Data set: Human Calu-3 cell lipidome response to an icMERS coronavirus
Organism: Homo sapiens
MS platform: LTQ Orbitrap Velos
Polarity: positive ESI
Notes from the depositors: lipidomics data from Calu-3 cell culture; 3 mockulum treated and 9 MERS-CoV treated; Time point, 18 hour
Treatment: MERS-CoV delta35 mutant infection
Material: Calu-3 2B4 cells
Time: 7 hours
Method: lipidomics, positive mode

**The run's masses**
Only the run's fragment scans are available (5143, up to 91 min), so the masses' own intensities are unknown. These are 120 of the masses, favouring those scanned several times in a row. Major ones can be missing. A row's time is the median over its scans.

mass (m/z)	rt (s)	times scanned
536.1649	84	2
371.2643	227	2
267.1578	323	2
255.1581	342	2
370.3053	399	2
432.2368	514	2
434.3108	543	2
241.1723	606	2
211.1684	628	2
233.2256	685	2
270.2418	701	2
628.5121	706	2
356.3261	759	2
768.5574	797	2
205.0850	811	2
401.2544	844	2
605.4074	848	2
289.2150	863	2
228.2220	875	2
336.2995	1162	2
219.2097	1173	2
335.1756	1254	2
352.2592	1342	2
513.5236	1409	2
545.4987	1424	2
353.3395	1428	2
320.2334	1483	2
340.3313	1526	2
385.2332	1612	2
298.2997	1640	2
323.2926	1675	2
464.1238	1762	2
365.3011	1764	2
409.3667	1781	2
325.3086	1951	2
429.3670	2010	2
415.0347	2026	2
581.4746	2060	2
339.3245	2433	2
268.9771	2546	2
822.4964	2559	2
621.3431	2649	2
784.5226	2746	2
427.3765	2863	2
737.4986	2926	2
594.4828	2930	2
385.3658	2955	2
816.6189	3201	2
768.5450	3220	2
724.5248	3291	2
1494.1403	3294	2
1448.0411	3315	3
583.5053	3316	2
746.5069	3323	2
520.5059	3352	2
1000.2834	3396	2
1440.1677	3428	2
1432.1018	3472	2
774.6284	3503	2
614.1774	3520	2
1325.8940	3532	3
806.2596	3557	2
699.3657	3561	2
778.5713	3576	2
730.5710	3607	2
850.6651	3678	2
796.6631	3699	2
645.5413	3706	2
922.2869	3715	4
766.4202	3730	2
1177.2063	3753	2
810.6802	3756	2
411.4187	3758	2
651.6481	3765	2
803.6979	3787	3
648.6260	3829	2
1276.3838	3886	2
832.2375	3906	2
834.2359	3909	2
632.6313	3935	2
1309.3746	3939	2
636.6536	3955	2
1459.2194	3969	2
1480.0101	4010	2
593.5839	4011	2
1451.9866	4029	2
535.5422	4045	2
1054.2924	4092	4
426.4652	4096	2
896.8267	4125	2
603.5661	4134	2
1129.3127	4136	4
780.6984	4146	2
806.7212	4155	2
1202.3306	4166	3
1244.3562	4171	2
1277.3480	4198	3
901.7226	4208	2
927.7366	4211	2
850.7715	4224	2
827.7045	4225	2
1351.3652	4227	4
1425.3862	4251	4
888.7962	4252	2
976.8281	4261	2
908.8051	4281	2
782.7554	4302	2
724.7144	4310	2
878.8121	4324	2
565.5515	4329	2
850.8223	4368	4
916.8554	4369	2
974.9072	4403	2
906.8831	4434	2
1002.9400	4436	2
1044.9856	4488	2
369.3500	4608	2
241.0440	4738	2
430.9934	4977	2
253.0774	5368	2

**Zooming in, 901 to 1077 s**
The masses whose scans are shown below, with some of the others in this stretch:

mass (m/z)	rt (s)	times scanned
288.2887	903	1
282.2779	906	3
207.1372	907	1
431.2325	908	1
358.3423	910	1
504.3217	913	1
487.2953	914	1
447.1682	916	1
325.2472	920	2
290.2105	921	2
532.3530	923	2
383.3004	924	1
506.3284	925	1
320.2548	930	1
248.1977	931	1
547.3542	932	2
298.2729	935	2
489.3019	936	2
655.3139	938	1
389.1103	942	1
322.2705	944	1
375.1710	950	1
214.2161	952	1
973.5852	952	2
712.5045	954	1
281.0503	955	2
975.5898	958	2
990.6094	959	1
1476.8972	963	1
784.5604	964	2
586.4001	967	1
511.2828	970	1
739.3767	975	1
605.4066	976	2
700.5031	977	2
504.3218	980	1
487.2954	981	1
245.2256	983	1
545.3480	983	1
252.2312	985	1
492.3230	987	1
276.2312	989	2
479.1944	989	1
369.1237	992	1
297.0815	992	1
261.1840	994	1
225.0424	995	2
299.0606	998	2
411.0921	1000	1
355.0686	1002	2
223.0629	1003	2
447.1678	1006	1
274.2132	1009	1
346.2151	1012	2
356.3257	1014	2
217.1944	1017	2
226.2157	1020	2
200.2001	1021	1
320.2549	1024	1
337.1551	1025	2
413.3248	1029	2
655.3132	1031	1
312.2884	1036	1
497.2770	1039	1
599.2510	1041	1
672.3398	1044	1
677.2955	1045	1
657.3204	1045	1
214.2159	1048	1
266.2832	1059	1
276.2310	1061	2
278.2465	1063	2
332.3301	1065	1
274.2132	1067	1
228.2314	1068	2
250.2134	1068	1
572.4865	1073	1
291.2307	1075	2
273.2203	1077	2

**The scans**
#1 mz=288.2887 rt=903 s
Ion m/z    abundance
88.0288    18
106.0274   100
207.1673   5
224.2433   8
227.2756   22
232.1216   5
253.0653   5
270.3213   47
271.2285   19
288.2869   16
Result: Tentative composition C17H38NO2+.

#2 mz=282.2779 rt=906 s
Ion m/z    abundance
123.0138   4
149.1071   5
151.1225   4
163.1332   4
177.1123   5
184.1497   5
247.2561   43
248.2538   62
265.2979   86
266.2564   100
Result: Tentative composition C18H36NO+. Some main peaks are unassigned, so the spectrum may be mixed.

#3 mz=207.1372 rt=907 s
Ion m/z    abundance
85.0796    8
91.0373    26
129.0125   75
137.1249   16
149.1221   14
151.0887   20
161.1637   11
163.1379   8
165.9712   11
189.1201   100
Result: The ion is C13H19O2+. This scan alone may not settle the call. Some main peaks are unassigned, so the spectrum may be mixed.

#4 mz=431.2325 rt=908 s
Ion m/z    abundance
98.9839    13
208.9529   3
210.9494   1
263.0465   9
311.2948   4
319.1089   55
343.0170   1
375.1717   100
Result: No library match. Tentative formulas, best first: C25H36O4P+ 0.42. Precursor loses C4H8 to 375.1717.

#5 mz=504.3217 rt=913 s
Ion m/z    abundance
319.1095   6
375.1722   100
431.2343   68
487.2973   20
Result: Tentative composition C29H47NO4P+. Confidence 0.59.
Candidates for C29H43O4P [M+NH4]+, with the chance of each:
  CC(C)(C)c1cc2c(c(C(C)(C)C)c1)OP(=O)(O)Oc1c(cc(C(C)(C)C)cc1C(C)(C)C)C2 (47%)
  other (53%)
Peak assignments:
  m/z 319.1095 C17H20O4P+
  m/z 375.1722 C21H28O4P+
  m/z 431.2343 C25H36O4P+
  m/z 487.2973 C29H44O4P+

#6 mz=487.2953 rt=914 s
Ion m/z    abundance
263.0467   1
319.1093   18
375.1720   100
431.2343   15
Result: Tentatively CC(C)(C)c1cc2c(c(C(C)(C)C)c1)OP(=O)(O)Oc1c(cc(C(C)(C)C)cc1C(C)(C)C)C2 (C29H43O4P, [M+H]+). Confidence 0.54.
Candidates for C29H43O4P [M+H]+, with the chance of each:
  CC(C)(C)c1cc2c(c(C(C)(C)C)c1)OP(=O)(O)Oc1c(cc(C(C)(C)C)cc1C(C)(C)C)C2 (54%)
  CC(C)(C)c1ccc2c(C(C)(C)C)c1Cc1c(C(C)(C)C)ccc(c1C(C)(C)C)OP(=O)(O)O2 (4%)
  COP1(=O)Oc2c(cc(C(C)(C)C)cc2C(C)(C)C)-c2cc(C(C)(C)C)cc(C(C)(C)C)c2O1 (4%)
  CC(C)(C)c1cc2c(c(C(C)(C)C)c1)Cc1c(cc(C(C)(C)C)cc1C(C)(C)C)OP(=O)(O)O2 (4%)
  other (34%)
Peak assignments:
  m/z 319.1093 C17H20O4P+
  m/z 375.1720 C21H28O4P+
  m/z 431.2343 C25H36O4P+

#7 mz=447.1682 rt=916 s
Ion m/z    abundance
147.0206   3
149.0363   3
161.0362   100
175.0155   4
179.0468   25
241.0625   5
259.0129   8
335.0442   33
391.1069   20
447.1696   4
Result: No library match. Tentative formulas, best first: C20H33O7P2+ 0.28. Precursor loses C4H8 to 391.1069.

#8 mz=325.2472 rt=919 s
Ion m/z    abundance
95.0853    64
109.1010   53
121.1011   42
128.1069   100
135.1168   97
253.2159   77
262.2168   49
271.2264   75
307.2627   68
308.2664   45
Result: Tentative composition C18H33N2O3+. This scan alone may not settle the call. Confidence 0.80.
Peak assignments:
  m/z 95.0853 C7H11+
  m/z 109.1010 C8H13+
  m/z 121.1011 C9H13+
  m/z 128.1069 C7H14NO+
  m/z 135.1168 C10H15+
  m/z 253.2159 C16H29O2+
  m/z 262.2168 C17H28NO+
  m/z 271.2264 C16H31O3+

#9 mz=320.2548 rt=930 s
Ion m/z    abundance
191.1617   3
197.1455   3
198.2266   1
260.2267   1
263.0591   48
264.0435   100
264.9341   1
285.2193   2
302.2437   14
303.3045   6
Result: The ion is C18H35NNaO2+. This ion alone may not settle the call. Some main peaks are unassigned, so the spectrum may be mixed.

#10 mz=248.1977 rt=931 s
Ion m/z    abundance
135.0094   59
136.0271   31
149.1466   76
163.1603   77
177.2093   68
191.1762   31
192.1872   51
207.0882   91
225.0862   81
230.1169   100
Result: Tentative composition C14H27NNaO+. This ion alone may not settle the call. Some main peaks are unassigned, so the spectrum may be mixed.

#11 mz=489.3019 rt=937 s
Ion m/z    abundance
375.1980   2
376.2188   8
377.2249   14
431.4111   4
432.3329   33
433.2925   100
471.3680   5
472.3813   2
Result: Tentative composition C29H44O4P+. The selected precursor is its M+2 isotope peak.

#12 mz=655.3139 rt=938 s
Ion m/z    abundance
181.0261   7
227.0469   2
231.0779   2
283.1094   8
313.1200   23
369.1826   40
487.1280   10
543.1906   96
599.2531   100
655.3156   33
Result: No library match. Tentative formulas, best first: C40H44N2NaO5+ 0.15. Precursor loses C4H8 to 599.2531.

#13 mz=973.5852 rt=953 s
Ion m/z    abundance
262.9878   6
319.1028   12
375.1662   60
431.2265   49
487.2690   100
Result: Tentative composition C58H87O8P2+. This scan alone may not settle the call.

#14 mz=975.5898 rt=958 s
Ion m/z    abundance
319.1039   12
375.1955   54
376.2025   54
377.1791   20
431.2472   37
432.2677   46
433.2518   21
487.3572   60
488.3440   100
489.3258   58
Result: Tentative composition C58H87O8P2+. The selected precursor is its M+2 isotope peak. Confidence 0.69.

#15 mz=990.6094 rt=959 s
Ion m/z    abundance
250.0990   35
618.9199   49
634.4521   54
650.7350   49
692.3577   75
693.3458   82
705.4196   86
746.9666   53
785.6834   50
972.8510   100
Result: Tentative composition C58H90NO8P2+. This ion alone may not settle the call.

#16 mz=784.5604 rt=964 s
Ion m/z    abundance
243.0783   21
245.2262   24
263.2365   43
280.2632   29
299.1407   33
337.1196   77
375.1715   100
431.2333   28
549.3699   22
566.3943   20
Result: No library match. No confident formula.

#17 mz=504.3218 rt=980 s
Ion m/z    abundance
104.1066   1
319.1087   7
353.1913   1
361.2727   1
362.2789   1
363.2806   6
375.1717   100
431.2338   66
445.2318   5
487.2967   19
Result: Tentative composition C29H47NO4P+. Confidence 0.59.
Candidates for C29H43O4P [M+NH4]+, with the chance of each:
  CC(C)(C)c1cc2c(c(C(C)(C)C)c1)OP(=O)(O)Oc1c(cc(C(C)(C)C)cc1C(C)(C)C)C2 (47%)
  other (53%)
Peak assignments:
  m/z 319.1087 C17H20O4P+
  m/z 375.1717 C21H28O4P+
  m/z 431.2338 C25H36O4P+
  m/z 487.2967 C29H44O4P+

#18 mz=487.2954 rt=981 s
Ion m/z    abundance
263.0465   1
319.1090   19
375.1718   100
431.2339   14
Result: Tentatively CC(C)(C)c1cc2c(c(C(C)(C)C)c1)OP(=O)(O)Oc1c(cc(C(C)(C)C)cc1C(C)(C)C)C2 (C29H43O4P, [M+H]+). Confidence 0.54.
Candidates for C29H43O4P [M+H]+, with the chance of each:
  CC(C)(C)c1cc2c(c(C(C)(C)C)c1)OP(=O)(O)Oc1c(cc(C(C)(C)C)cc1C(C)(C)C)C2 (54%)
  CC(C)(C)c1ccc2c(C(C)(C)C)c1Cc1c(C(C)(C)C)ccc(c1C(C)(C)C)OP(=O)(O)O2 (4%)
  COP1(=O)Oc2c(cc(C(C)(C)C)cc2C(C)(C)C)-c2cc(C(C)(C)C)cc(C(C)(C)C)c2O1 (4%)
  CC(C)(C)c1cc2c(c(C(C)(C)C)c1)Cc1c(cc(C(C)(C)C)cc1C(C)(C)C)OP(=O)(O)O2 (4%)
  other (34%)
Peak assignments:
  m/z 319.1090 C17H20O4P+
  m/z 375.1718 C21H28O4P+
  m/z 431.2339 C25H36O4P+

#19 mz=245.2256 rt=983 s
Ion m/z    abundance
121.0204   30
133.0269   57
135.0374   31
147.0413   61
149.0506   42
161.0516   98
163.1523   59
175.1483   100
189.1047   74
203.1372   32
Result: The ion is C18H29+. This scan alone may not settle the call. Some main peaks are unassigned, so the spectrum may be mixed.

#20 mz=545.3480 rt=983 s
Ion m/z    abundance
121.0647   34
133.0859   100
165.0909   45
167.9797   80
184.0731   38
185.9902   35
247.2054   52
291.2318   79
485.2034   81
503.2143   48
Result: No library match. No confident formula. Low-mass fragments fit 133.0859 C6H13O3+, 121.0647 C8H9O+.

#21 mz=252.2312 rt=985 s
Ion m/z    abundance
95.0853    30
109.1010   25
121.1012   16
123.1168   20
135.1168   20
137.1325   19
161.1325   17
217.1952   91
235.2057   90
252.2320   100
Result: Likely formula C16H29NO ([M+H]+, ion C16H30NO+). Confidence 0.85.
Peak assignments:
  m/z 95.0853 C7H11+
  m/z 109.1010 C8H13+
  m/z 121.1012 C9H13+
  m/z 123.1168 C9H15+
  m/z 135.1168 C10H15+
  m/z 137.1325 C10H17+
  m/z 217.1952 C16H25+
  m/z 235.2057 C16H27O+
  m/z 252.2320 C16H30NO+ precursor

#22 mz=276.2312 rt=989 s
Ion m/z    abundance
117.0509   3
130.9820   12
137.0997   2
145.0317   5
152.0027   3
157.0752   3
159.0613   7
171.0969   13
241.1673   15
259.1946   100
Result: The ion is C18H30NO+. This scan alone may not settle the call.

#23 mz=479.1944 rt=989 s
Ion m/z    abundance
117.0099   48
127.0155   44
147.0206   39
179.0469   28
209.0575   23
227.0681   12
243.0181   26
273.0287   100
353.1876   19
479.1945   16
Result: Likely formula C21H36O8P2 ([M+H]+, ion C21H37O8P2+). Confidence 0.81.
Candidates for C21H36O8P2 [M+H]+, with the chance of each:
  COP(=O)(OC)OCC1(CO)COP(Oc2ccc(C(C)(C)C)cc2C(C)(C)C)OC1 (in silico) (13%)
  other (87%)
Peak assignments:
  m/z 127.0155 C2H8O4P+
  m/z 147.0206 C5H8O3P+
  m/z 179.0469 C6H12O4P+
  m/z 209.0575 C7H14O5P+
  m/z 243.0181 C6H13O6P2+
  m/z 273.0287 C7H15O7P2+
  m/z 353.1876 C19H30O4P+
  m/z 479.1945 C21H37O8P2+ precursor

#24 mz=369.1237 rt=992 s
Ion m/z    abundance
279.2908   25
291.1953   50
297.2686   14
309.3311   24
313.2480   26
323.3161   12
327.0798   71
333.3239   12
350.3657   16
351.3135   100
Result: Tentative composition C21H22O4P+. This scan alone may not settle the call.

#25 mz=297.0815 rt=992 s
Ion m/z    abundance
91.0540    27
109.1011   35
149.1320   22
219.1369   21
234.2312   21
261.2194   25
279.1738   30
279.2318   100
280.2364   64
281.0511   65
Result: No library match. No confident formula. Low-mass fragments fit 91.0540 C7H7+.

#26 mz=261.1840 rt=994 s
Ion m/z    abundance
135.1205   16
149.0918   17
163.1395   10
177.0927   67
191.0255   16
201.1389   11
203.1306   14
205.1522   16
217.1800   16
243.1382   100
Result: Tentative composition C17H25O2+. This scan alone may not settle the call. Some main peaks are unassigned, so the spectrum may be mixed.

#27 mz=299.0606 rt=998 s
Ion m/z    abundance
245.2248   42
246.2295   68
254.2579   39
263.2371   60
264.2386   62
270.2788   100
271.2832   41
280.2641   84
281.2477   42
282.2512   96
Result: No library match. No confident formula.

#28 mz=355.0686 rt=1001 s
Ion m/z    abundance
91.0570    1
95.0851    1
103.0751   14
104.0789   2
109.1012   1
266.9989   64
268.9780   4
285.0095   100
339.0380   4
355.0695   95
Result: Likely siloxane background ion. Confidence 0.95.

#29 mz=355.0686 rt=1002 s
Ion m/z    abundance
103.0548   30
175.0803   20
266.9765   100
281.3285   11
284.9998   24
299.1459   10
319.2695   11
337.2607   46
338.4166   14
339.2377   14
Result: Likely siloxane background ion. This scan alone may not settle the call. Confidence 0.93.

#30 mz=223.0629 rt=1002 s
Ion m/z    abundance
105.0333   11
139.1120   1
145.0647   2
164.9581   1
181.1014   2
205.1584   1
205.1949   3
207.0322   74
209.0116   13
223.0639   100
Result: Likely siloxane background ion. Confidence 0.95.

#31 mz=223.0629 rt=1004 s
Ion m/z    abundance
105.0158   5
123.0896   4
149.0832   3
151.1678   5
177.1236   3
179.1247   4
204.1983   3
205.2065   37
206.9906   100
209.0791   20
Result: Likely siloxane background ion. This scan alone may not settle the call. Confidence 0.93.

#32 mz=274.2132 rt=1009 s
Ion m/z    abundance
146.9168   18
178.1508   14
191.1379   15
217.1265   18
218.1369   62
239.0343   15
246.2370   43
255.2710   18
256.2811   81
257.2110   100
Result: Tentative composition C16H29NNaO+. This ion alone may not settle the call. Some main peaks are unassigned, so the spectrum may be mixed.

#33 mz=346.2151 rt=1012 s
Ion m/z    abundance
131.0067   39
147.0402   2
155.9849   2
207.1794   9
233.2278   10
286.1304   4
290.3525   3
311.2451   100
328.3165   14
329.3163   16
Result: Tentative composition C24H28NO+. This scan alone may not settle the call. Some main peaks are unassigned, so the spectrum may be mixed.

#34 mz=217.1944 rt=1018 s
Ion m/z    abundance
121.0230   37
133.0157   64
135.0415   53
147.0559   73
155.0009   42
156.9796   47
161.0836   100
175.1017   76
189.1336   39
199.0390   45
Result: The ion is C16H25+. This scan alone may not settle the call. Some main peaks are unassigned, so the spectrum may be mixed.

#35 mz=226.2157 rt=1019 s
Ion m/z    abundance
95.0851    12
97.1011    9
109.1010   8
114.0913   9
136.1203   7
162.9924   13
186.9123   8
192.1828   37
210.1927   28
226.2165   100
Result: The ion is C14H28NO+. This scan alone may not settle the call.

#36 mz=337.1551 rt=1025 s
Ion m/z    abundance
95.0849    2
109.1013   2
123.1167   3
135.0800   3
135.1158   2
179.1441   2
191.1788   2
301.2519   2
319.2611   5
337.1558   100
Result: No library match. No confident formula. Low-mass fragments fit 123.1167 C9H15+, 109.1013 C8H13+, 95.0849 C7H11+.

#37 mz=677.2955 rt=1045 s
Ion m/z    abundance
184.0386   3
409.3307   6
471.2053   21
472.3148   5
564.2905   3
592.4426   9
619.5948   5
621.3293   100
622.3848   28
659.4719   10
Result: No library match. Tentative formulas, best first: C35H49O11S+ 0.17.

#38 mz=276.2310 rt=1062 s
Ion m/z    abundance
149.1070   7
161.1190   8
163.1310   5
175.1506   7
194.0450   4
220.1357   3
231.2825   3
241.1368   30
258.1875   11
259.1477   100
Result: The ion is C18H30NO+. This scan alone may not settle the call. Some main peaks are unassigned, so the spectrum may be mixed.

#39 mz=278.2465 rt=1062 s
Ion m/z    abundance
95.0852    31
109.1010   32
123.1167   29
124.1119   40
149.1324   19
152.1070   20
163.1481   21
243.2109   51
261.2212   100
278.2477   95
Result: Tentatively the lipid FA 18:3 amide (C18H31NO, [M+H]+). Confidence 0.66.
Peak assignments:
  m/z 95.0852 C7H11+
  m/z 109.1010 C8H13+
  m/z 123.1167 C9H15+
  m/z 124.1119 C8H14N+
  m/z 149.1324 C11H17+
  m/z 152.1070 C9H14NO+
  m/z 163.1481 C12H19+
  m/z 243.2109 C18H27+
  m/z 261.2212 C18H29O+
  m/z 278.2477 C18H32NO+ precursor

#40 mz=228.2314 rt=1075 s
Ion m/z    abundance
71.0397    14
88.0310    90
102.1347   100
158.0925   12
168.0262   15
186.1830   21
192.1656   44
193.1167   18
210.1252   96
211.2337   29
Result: Tentative composition C14H30NO+. The call may need more than this one scan. Some main peaks are unassigned, so the spectrum may be mixed.

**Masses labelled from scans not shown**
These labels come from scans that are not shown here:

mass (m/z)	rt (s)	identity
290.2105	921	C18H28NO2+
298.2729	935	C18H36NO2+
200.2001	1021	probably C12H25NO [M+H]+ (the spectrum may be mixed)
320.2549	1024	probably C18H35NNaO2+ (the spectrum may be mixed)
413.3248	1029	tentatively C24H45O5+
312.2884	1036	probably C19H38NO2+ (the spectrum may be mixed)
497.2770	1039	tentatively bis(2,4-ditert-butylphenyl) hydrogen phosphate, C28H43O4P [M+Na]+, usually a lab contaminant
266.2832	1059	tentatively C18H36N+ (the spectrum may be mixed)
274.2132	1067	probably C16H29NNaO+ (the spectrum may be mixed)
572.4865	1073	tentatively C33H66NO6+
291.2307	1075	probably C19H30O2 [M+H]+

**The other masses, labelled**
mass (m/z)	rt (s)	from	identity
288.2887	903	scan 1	tentatively C17H38NO2+
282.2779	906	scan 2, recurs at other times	tentatively C18H36NO+ (the spectrum may be mixed) (perhaps background, or a peak's tail)
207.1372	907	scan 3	probably C13H19O2+ (the spectrum may be mixed)
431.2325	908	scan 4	unknown
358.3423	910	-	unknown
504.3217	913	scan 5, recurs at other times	tentatively C29H47NO4P+ (perhaps background, or a peak's tail)
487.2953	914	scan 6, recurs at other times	tentatively CC(C)(C)c1cc2c(c(C(C)(C)C)c1)OP(=O)(O)Oc1c(cc(C(C)(C)C)cc1C(C)(C)C)C2, C29H43O4P [M+H]+, usually a lab contaminant (perhaps background, or a peak's tail)
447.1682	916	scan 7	unknown
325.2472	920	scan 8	tentatively C18H33N2O3+
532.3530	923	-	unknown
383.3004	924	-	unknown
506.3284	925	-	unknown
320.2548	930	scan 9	probably C18H35NNaO2+ (the spectrum may be mixed)
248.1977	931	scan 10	tentatively C14H27NNaO+ (the spectrum may be mixed)
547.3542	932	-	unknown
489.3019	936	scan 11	perhaps an isotope peak of C29H44O4P+
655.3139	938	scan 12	unknown
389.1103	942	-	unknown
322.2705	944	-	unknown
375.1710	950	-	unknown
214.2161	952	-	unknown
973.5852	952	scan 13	tentatively C58H87O8P2+
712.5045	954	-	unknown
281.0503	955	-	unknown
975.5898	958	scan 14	perhaps an isotope peak of C58H87O8P2+
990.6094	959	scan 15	tentatively C58H90NO8P2+
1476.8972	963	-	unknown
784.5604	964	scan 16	unknown
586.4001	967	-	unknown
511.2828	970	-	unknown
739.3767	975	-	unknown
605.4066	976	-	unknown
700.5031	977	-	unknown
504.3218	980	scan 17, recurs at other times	tentatively C29H47NO4P+ (perhaps background, or a peak's tail)
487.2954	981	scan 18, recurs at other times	tentatively CC(C)(C)c1cc2c(c(C(C)(C)C)c1)OP(=O)(O)Oc1c(cc(C(C)(C)C)cc1C(C)(C)C)C2, C29H43O4P [M+H]+, usually a lab contaminant (perhaps background, or a peak's tail)
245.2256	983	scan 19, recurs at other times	probably C18H29+ (the spectrum may be mixed) (perhaps background, or a peak's tail)
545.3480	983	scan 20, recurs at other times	unknown (perhaps background, or a peak's tail)
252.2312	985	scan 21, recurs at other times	probably C16H29NO [M+H]+ (perhaps background, or a peak's tail)
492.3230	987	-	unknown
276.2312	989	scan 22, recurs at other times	probably C18H30NO+ (perhaps background, or a peak's tail)
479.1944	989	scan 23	probably C21H36O8P2 [M+H]+
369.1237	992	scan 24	tentatively C21H22O4P+
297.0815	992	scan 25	unknown
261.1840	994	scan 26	tentatively C17H25O2+ (the spectrum may be mixed)
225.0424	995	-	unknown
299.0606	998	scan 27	unknown
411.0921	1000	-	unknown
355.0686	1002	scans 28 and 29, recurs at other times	probably a siloxane background ion (perhaps background, or a peak's tail)
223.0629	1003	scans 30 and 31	probably a siloxane background ion
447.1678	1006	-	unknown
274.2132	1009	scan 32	tentatively C16H29NNaO+ (the spectrum may be mixed)
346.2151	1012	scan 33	tentatively C24H28NO+ (the spectrum may be mixed)
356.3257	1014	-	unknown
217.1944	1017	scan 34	probably C16H25+ (the spectrum may be mixed)
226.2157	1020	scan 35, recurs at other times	probably C14H28NO+ (perhaps background, or a peak's tail)
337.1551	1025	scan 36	unknown
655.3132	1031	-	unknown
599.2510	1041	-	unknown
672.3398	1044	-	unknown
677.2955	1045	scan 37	unknown
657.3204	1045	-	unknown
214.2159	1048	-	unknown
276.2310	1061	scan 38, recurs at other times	probably C18H30NO+ (the spectrum may be mixed) (perhaps background, or a peak's tail)
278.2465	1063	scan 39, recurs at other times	tentatively FA 18:3 amide, C18H31NO [M+H]+ (perhaps background, or a peak's tail)
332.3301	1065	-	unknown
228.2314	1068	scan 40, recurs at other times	tentatively C14H30NO+ (the spectrum may be mixed) (perhaps background, or a peak's tail)
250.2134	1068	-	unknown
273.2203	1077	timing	probably [M+H-H2O]+ of the molecule that gives 291.2307 (C19H30O2)

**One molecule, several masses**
- At 1075 s, 2 masses probably come from one molecule, C19H30O2: 291.2307 [M+H]+ and 273.2203 [M+H-H2O]+.